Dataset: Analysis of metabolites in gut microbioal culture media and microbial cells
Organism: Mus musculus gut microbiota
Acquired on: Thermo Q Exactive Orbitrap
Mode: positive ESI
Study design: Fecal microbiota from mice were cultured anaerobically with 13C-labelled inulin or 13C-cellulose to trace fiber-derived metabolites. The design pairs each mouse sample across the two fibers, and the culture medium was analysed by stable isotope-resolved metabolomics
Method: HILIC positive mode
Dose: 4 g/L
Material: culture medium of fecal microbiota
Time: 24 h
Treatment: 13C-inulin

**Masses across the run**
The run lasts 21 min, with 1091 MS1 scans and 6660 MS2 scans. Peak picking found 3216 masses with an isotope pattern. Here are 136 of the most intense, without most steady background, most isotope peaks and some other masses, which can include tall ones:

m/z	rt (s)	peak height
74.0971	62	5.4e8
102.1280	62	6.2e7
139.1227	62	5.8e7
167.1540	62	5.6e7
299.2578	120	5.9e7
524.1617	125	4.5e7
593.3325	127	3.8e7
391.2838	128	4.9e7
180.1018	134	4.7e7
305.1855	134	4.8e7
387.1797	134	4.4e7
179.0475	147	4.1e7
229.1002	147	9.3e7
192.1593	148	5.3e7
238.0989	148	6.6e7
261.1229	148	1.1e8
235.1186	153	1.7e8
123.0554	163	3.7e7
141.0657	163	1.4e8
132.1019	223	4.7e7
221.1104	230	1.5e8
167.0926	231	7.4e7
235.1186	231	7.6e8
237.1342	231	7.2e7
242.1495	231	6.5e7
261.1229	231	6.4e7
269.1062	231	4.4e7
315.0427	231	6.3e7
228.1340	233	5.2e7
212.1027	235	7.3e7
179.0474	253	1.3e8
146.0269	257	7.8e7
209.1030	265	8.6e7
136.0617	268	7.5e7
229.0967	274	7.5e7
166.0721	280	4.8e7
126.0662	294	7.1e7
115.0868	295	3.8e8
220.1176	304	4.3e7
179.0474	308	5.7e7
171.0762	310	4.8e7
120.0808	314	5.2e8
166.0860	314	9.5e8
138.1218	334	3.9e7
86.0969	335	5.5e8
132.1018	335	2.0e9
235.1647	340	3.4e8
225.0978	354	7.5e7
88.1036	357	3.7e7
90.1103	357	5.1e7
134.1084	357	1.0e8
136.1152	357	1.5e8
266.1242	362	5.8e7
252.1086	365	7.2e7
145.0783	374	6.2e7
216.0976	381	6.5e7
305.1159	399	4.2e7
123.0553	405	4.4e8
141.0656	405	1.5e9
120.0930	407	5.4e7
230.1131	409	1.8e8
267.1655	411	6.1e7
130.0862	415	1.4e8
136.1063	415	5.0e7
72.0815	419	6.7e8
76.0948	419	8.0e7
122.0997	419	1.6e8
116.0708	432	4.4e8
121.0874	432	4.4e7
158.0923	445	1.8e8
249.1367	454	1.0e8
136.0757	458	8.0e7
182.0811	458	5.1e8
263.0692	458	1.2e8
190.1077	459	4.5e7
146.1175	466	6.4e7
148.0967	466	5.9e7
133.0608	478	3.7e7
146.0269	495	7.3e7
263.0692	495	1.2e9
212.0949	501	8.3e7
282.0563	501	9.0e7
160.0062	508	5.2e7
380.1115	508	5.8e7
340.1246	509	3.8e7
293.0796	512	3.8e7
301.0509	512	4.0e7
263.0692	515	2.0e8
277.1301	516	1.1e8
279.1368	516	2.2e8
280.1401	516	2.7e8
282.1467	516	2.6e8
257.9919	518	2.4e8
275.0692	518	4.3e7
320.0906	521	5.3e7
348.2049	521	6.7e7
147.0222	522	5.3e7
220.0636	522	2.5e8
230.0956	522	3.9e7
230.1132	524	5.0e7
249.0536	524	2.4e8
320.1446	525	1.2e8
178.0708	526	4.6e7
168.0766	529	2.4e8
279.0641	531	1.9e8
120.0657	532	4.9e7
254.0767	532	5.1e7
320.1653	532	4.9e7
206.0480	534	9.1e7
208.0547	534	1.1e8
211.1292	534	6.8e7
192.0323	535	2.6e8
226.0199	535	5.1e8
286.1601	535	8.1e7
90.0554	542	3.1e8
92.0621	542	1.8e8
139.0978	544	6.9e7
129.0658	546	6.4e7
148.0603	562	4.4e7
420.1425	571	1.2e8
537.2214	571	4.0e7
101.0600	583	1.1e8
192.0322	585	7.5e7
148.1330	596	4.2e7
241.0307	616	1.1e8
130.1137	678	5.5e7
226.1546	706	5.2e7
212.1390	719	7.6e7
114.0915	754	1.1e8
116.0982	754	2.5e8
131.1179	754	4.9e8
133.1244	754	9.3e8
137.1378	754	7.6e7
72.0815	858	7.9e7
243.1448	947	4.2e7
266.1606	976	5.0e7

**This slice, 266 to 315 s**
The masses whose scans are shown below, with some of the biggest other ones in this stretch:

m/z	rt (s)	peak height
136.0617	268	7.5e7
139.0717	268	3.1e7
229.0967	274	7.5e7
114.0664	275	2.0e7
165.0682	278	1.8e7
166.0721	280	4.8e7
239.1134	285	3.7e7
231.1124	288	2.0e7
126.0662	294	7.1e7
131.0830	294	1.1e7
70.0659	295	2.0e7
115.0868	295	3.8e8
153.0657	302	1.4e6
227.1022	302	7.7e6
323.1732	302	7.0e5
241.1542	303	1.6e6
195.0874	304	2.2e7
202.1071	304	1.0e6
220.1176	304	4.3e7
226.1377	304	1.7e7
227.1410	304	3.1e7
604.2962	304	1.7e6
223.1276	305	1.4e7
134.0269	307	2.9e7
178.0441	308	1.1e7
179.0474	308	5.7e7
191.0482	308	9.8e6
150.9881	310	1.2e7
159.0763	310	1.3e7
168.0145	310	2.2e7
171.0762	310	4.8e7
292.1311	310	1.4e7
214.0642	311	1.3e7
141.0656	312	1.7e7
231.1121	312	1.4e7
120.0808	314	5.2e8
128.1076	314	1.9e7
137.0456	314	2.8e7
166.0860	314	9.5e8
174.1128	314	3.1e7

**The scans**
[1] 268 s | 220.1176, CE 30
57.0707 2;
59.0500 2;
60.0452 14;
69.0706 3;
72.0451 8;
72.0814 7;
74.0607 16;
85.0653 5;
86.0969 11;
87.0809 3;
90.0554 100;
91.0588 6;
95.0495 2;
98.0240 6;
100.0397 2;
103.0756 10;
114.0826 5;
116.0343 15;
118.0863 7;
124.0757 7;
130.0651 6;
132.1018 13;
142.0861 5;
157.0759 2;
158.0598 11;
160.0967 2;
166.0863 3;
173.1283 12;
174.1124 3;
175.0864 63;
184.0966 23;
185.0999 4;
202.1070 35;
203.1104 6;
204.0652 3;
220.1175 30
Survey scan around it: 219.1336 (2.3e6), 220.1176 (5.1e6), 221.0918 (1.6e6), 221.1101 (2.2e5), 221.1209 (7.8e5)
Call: C9H17NO5, seen as [M+H]+; assigned to pantothenic acid, CC(C)(CO)C(O)C(=O)NCCC(=O)O. Confidence 0.93.
Ranked candidates for C9H17NO5 [M+H]+:
- pantothenic acid, CC(C)(CO)C(O)C(=O)NCCC(=O)O 0.93
- not listed 0.07
Annotated peaks:
- 60.0452 C2H6NO+
- 72.0451 C3H6NO+
- 72.0814 C4H10N+
- 74.0607 C3H8NO+
- 85.0653 C5H9O+
- 86.0969 C5H12N+
- 90.0554 C3H8NO2+
- 98.0240 C4H4NO2+
- 103.0756 C5H11O2+
- 116.0343 C4H6NO3+
- 118.0863 C5H12NO2+
- 124.0757 C7H10NO+
- 130.0651 C9H8N+
- 132.1018 C6H14NO2+
- 142.0861 C7H12NO2+
- 184.0966 C9H14NO3+
- 202.1070 C9H16NO4+
- 220.1175 precursor

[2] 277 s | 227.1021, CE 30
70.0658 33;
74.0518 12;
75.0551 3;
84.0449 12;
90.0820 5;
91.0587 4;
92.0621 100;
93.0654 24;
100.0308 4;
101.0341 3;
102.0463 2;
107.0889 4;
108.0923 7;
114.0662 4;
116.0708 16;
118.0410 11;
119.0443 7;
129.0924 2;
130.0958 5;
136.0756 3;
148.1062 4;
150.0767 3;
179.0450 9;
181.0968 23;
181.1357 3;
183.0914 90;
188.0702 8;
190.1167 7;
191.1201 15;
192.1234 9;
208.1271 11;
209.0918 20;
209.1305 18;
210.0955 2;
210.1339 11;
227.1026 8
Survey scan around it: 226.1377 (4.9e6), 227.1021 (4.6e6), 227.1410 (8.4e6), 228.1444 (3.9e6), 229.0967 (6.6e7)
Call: Likely formula C10H14N2O4 ([M+H]+, ion C10H15N2O4+). Confidence 0.79. The spectrum may be mixed.
Annotated peaks:
- 70.0658 C4H8N+
- 84.0449 C4H6NO+
- 92.0621 C7H8+•
- 116.0708 C5H10NO2+
- 118.0410 C8H6O+•
- 119.0443 C3H7N2O3+
- 179.0450 C8H7N2O3+
- 181.0968 C9H13N2O2+
- 209.0918 C10H13N2O3+
- 227.1026 precursor

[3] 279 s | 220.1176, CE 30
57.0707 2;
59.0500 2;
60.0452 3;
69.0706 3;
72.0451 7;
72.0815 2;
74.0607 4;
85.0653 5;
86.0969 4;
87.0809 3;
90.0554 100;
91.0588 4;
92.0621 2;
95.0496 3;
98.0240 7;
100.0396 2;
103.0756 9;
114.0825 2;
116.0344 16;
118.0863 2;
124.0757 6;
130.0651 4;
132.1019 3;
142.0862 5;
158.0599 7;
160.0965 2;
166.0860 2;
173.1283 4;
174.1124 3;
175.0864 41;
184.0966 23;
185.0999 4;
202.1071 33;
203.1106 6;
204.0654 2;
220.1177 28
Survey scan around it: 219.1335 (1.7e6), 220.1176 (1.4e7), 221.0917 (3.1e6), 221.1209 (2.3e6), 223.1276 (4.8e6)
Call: C9H17NO5, seen as [M+H]+; assigned to pantothenic acid, CC(C)(CO)C(O)C(=O)NCCC(=O)O. Confidence 0.95.
Ranked candidates for C9H17NO5 [M+H]+:
- pantothenic acid, CC(C)(CO)C(O)C(=O)NCCC(=O)O 0.95
- not listed 0.05
Annotated peaks:
- 72.0451 C3H6NO+
- 74.0607 C3H8NO+
- 85.0653 C5H9O+
- 90.0554 C3H8NO2+
- 98.0240 C4H4NO2+
- 103.0756 C5H11O2+
- 116.0344 C4H6NO3+
- 124.0757 C7H10NO+
- 130.0651 C9H8N+
- 142.0862 C7H12NO2+
- 184.0966 C9H14NO3+
- 202.1071 C9H16NO4+
- 220.1177 precursor

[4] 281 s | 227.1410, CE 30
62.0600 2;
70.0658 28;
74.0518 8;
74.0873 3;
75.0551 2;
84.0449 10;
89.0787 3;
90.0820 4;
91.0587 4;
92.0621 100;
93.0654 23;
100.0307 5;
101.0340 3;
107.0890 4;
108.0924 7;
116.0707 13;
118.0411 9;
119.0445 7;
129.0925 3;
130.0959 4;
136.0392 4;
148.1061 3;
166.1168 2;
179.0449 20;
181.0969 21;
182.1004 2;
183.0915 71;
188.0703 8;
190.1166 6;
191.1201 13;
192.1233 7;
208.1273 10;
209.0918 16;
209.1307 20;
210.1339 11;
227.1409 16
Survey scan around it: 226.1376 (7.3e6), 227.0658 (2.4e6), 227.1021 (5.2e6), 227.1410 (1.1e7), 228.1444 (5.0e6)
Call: Losses from the precursor: H2O to 209.1307, 2 H2O to 191.1201. Low-mass fragments fit 116.0707 C5H10NO2+, 84.0449 C4H6NO+, 70.0658 C4H8N+. Commonly read as 70.0658 (proline immonium), though other structures fit.

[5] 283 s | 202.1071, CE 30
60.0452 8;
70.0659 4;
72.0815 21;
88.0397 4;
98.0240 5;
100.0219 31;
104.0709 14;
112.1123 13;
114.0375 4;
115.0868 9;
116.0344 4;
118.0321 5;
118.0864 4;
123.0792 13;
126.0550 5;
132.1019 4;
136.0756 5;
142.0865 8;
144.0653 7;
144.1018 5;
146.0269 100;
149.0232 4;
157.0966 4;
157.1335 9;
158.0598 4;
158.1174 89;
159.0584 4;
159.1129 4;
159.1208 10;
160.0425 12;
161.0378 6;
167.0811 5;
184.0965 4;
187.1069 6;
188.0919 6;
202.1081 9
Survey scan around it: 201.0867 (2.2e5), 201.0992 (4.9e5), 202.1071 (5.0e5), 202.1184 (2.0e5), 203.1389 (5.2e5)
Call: This mass peaks at the same time as that of scan 1, whose fragments include this mass, so it may be a piece formed before the scan. Going by this scan only: Ion formula probably C9H16NO4+.

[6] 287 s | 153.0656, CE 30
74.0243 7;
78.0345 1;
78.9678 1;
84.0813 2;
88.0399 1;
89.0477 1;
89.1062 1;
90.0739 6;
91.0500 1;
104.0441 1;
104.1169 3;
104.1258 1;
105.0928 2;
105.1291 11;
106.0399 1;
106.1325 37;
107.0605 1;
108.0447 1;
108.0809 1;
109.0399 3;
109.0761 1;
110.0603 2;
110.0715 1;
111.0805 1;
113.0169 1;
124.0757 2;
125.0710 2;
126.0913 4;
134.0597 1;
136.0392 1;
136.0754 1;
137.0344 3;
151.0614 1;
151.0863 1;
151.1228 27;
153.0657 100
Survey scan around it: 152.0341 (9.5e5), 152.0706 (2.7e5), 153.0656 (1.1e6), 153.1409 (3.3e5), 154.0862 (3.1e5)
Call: Ion formula probably C7H9N2O2+.

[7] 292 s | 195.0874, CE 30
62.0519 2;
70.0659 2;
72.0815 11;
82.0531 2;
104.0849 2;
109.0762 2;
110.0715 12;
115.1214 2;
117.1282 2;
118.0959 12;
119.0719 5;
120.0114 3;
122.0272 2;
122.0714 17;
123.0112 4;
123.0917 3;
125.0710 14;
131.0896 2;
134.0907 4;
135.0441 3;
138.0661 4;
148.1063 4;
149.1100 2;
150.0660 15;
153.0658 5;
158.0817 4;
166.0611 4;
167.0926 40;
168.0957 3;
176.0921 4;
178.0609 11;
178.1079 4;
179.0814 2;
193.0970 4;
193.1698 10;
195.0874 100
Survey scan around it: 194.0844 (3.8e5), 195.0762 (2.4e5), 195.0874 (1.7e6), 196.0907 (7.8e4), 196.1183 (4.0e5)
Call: Likely formula C8H10N4O2 ([M+H]+, ion C8H11N4O2+). Confidence 0.75.
Ranked candidates for C8H10N4O2 [M+H]+:
- Cyclo(-Gly-His), O=C1CNC(=O)C(Cc2cnc[nH]2)N1 0.20
- not listed 0.80
Annotated peaks:
- 70.0659 C4H8N+
- 109.0762 C6H9N2+
- 110.0715 C5H8N3+
- 122.0714 C6H8N3+
- 123.0917 C7H11N2+
- 125.0710 C6H9N2O+
- 138.0661 C6H8N3O+
- 150.0660 C7H8N3O+
- 153.0658 C7H9N2O2+
- 166.0611 C7H8N3O2+
- 167.0926 C7H11N4O+
- 178.0609 C8H8N3O2+
- 195.0874 precursor

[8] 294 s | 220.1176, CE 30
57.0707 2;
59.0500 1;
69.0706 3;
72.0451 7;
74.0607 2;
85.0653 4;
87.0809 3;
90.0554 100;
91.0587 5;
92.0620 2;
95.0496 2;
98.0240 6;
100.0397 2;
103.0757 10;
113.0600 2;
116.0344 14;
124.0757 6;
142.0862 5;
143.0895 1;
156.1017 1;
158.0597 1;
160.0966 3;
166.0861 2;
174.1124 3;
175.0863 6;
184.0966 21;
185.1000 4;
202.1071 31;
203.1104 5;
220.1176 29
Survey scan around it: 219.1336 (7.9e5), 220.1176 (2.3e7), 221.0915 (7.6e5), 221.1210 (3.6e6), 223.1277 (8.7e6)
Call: C9H17NO5, seen as [M+H]+. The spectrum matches pantothenic acid, CC(C)(CO)C(O)C(=O)NCCC(=O)O (MSI level 2).
Annotated peaks:
- 57.0707 C4H9+
- 59.0500 C3H7O+
- 69.0706 C5H9+
- 72.0451 C3H6NO+
- 85.0653 C5H9O+
- 87.0809 C5H11O+
- 90.0554 C3H8NO2+
- 95.0496 C6H7O+
- 98.0240 C4H4NO2+
- 100.0397 C4H6NO2+
- 103.0757 C5H11O2+
- 113.0600 C6H9O2+
- 116.0344 C4H6NO3+
- 124.0757 C7H10NO+
- 142.0862 C7H12NO2+
- 156.1017 C8H14NO2+
- 160.0966 C7H14NO3+
- 166.0861 C9H12NO2+
- 174.1124 C8H16NO3+
- 184.0966 C9H14NO3+
- 202.1071 C9H16NO4+
- 220.1176 precursor

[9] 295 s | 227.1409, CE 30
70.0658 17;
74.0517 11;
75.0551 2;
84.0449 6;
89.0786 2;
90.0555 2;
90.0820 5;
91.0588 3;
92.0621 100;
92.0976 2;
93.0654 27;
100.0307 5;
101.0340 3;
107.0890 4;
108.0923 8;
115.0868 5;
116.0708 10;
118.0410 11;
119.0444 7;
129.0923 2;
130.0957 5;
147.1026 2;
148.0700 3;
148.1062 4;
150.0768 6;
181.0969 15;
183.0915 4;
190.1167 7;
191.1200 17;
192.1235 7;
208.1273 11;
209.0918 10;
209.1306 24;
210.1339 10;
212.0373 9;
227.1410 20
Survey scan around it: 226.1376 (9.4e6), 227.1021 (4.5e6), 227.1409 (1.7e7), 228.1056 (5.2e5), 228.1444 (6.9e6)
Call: Losses from the precursor: H2O to 209.1306, 2 H2O to 191.1200. Low-mass fragments fit 116.0708 C5H10NO2+, 84.0449 C4H6NO+, 70.0658 C4H8N+. Commonly read as 70.0658 (proline immonium), though other structures fit.

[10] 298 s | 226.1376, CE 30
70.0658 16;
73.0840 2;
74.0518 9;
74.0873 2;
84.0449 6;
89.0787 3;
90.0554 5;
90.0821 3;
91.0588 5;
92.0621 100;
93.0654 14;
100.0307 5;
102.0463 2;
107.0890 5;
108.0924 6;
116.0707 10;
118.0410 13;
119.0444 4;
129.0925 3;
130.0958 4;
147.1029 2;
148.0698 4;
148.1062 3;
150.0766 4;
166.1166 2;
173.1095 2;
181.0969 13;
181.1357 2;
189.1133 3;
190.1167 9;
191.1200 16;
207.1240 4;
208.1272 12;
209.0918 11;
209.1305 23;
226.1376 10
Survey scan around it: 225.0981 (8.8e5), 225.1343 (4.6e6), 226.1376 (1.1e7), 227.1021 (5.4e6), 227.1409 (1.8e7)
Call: Losses from the precursor: H2O to 208.1272. Low-mass fragments fit 70.0658 C4H8N+. Commonly read as 70.0658 (proline immonium), though other structures fit.

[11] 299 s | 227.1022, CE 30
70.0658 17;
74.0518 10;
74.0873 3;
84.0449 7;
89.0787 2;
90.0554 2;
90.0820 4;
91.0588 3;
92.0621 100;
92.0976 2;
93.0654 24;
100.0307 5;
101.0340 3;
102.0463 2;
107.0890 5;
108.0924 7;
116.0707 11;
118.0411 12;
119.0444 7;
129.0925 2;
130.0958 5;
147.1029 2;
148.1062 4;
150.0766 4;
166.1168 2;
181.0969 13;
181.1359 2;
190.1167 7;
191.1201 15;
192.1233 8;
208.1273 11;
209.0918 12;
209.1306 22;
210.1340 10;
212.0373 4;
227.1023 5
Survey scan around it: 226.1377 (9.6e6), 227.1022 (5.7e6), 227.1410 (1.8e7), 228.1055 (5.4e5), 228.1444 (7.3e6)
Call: Likely formula C10H14N2O4 ([M+H]+, ion C10H15N2O4+). Confidence 0.78. The spectrum may be mixed.
Annotated peaks:
- 70.0658 C4H8N+
- 84.0449 C4H6NO+
- 92.0621 C7H8+•
- 116.0707 C5H10NO2+
- 118.0411 C8H6O+•
- 119.0444 C3H7N2O3+
- 181.0969 C9H13N2O2+
- 209.0918 C10H13N2O3+
- 227.1023 precursor

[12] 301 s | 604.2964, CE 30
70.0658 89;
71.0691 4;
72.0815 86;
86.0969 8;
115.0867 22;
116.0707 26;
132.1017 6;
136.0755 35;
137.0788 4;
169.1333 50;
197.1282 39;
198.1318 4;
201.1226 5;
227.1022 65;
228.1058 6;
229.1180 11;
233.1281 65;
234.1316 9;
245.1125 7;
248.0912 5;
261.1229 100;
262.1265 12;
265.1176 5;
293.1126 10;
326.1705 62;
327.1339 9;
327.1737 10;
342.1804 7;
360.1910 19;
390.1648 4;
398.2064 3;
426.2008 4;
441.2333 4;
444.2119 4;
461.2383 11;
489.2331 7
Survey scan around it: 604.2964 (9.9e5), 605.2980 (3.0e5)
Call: Likely formula C29H41N5O9 ([M+H]+, ion C29H42N5O9+). Confidence 0.97.
Ranked candidates for C29H41N5O9 [M+H]+:
- beta-casochemotide-1, CC(C)C(NC(=O)C1CCCN1C(=O)C(N)Cc1ccc(O)cc1)C(=O)NC(CCC(=O)O)C(=O)N1CCCC1C(=O)O 0.56
- not listed 0.44
Annotated peaks:
- 70.0658 C4H8N+
- 72.0815 C4H10N+
- 86.0969 C5H12N+
- 115.0867 C5H11N2O+
- 116.0707 C5H10NO2+
- 132.1017 C6H14NO2+
- 136.0755 C8H10NO+
- 169.1333 C9H17N2O+
- 197.1282 C10H17N2O2+
- 227.1022 C10H15N2O4+
- 229.1180 C10H17N2O4+
- 233.1281 C13H17N2O2+
- 248.0912 C13H14NO4+
- 261.1229 C14H17N2O3+
- 326.1705 C15H24N3O5+
- 327.1339 C18H19N2O4+
- 342.1804 C19H24N3O3+
- 360.1910 C19H26N3O4+
- 489.2331 C24H33N4O7+

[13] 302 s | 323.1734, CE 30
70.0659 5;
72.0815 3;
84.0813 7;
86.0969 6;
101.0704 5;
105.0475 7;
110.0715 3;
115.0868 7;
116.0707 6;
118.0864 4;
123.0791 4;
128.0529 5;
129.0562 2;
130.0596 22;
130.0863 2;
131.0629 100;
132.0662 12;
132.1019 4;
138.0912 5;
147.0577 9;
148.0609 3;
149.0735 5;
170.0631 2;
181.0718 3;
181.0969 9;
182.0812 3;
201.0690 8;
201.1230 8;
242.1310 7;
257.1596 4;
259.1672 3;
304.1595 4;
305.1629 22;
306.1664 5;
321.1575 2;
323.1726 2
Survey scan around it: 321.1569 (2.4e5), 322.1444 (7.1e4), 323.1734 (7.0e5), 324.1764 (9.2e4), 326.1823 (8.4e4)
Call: Losses from the precursor: H2O to 305.1629. Low-mass fragments fit 138.0912 C8H12NO+, 116.0707 C5H10NO2+, 115.0868 C5H11N2O+, 86.0969 C5H12N+, 84.0813 C5H10N+.

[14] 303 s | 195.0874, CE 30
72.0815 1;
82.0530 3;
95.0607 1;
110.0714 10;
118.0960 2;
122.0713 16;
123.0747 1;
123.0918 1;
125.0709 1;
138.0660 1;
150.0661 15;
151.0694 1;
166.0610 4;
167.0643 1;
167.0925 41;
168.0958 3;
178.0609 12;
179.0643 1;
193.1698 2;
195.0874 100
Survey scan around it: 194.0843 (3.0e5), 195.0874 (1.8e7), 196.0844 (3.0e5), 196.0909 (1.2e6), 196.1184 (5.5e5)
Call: The ion is C8H11N4O2+. Confidence 1.00. Class: Carboxylic acids and derivatives.
Annotated peaks:
- 110.0714 C5H8N3+
- 122.0713 C6H8N3+
- 150.0661 C7H8N3O+
- 166.0610 C7H8N3O2+
- 167.0925 C7H11N4O+
- 178.0609 C8H8N3O2+
- 195.0874 precursor

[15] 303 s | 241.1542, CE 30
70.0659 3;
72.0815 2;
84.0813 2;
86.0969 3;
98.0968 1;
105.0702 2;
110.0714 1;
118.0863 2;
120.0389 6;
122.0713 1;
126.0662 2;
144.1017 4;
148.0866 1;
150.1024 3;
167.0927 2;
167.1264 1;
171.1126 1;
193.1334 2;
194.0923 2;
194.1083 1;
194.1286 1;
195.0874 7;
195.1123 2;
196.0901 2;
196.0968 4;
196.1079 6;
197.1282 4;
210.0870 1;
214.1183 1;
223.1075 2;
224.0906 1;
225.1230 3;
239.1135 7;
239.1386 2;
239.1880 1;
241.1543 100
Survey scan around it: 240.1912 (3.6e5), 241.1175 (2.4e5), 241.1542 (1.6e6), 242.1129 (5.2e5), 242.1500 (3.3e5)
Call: Ion formula probably C12H21N2O3+. This spectrum alone may not be enough to confirm it.

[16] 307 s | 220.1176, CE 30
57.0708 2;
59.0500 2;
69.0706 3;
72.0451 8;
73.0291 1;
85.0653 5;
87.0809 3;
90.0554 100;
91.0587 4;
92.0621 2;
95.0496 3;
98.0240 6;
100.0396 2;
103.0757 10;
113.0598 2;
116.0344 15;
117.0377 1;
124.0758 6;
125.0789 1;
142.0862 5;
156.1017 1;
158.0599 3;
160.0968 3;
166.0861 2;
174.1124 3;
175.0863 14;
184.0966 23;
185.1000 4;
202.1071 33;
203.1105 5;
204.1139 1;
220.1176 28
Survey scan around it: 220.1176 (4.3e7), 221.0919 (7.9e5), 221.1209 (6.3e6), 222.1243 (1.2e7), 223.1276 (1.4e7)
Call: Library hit: pantothenic acid; C9H17NO5; [M+H]+; CC(C)(CO)C(O)C(=O)NCCC(=O)O.
Annotated peaks:
- 57.0708 C4H9+
- 59.0500 C3H7O+
- 69.0706 C5H9+
- 72.0451 C3H6NO+
- 73.0291 C3H5O2+
- 85.0653 C5H9O+
- 87.0809 C5H11O+
- 90.0554 C3H8NO2+
- 95.0496 C6H7O+
- 98.0240 C4H4NO2+
- 100.0396 C4H6NO2+
- 103.0757 C5H11O2+
- 113.0598 C6H9O2+
- 116.0344 C4H6NO3+
- 124.0758 C7H10NO+
- 142.0862 C7H12NO2+
- 156.1017 C8H14NO2+
- 160.0968 C7H14NO3+
- 166.0861 C9H12NO2+
- 174.1124 C8H16NO3+
- 184.0966 C9H14NO3+
- 202.1071 C9H16NO4+
- 220.1176 precursor

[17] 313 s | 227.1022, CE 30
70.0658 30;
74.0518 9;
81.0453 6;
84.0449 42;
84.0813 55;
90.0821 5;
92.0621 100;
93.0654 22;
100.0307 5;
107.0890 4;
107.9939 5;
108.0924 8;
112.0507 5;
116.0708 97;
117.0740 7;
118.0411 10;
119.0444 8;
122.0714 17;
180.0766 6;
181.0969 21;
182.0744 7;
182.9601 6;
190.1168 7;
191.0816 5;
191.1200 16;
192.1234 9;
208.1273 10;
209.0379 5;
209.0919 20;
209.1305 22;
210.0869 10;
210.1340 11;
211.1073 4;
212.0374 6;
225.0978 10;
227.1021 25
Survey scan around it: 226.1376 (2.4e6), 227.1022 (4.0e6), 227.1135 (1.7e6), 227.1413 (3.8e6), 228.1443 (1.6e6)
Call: Likely formula C10H14N2O4 ([M+H]+, ion C10H15N2O4+). Confidence 0.90. The spectrum may be mixed.
Annotated peaks:
- 70.0658 C4H8N+
- 81.0453 C4H5N2+
- 84.0449 C4H6NO+
- 84.0813 C5H10N+
- 92.0621 C7H8+•
- 116.0708 C5H10NO2+
- 118.0411 C8H6O+•
- 119.0444 C3H7N2O3+
- 181.0969 C9H13N2O2+
- 191.0816 C10H11N2O2+
- 209.0919 C10H13N2O3+
- 227.1021 precursor

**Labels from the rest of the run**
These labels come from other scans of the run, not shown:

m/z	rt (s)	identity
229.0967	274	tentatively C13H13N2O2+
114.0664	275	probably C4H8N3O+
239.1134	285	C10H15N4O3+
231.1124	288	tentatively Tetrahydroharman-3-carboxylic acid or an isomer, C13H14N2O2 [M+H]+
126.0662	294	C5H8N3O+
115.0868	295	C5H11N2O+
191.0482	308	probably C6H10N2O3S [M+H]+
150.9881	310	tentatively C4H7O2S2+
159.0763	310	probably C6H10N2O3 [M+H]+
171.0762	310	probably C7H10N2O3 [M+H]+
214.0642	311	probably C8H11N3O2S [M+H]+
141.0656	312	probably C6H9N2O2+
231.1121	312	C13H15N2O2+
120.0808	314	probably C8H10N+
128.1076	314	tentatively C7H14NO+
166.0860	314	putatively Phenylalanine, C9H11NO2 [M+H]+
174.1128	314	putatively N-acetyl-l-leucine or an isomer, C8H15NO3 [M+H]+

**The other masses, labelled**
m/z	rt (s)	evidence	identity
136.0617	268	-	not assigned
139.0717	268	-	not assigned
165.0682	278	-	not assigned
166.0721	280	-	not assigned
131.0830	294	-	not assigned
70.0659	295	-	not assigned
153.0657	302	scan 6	tentatively C7H9N2O2+
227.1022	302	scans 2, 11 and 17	probably C10H14N2O4 [M+H]+ (the spectrum may be mixed)
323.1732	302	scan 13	not assigned
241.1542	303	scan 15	tentatively C12H21N2O3+
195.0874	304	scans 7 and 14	probably C8H10N4O2 [M+H]+
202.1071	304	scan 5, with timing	C9H16NO4+, probably an in-source fragment of the molecule that gives 220.1176 (pantothenic acid)
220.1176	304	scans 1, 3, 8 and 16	pantothenic acid, C9H17NO5 [M+H]+
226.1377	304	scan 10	not assigned
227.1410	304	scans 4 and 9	not assigned
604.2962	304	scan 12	probably C29H41N5O9 [M+H]+
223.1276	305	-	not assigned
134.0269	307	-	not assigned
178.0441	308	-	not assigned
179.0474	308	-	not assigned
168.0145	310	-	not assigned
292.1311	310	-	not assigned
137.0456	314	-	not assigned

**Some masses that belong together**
- At 304 s, 2 masses probably come from one molecule, pantothenic acid (C9H17NO5): 220.1176 [M+H]+ and 202.1071 fragment.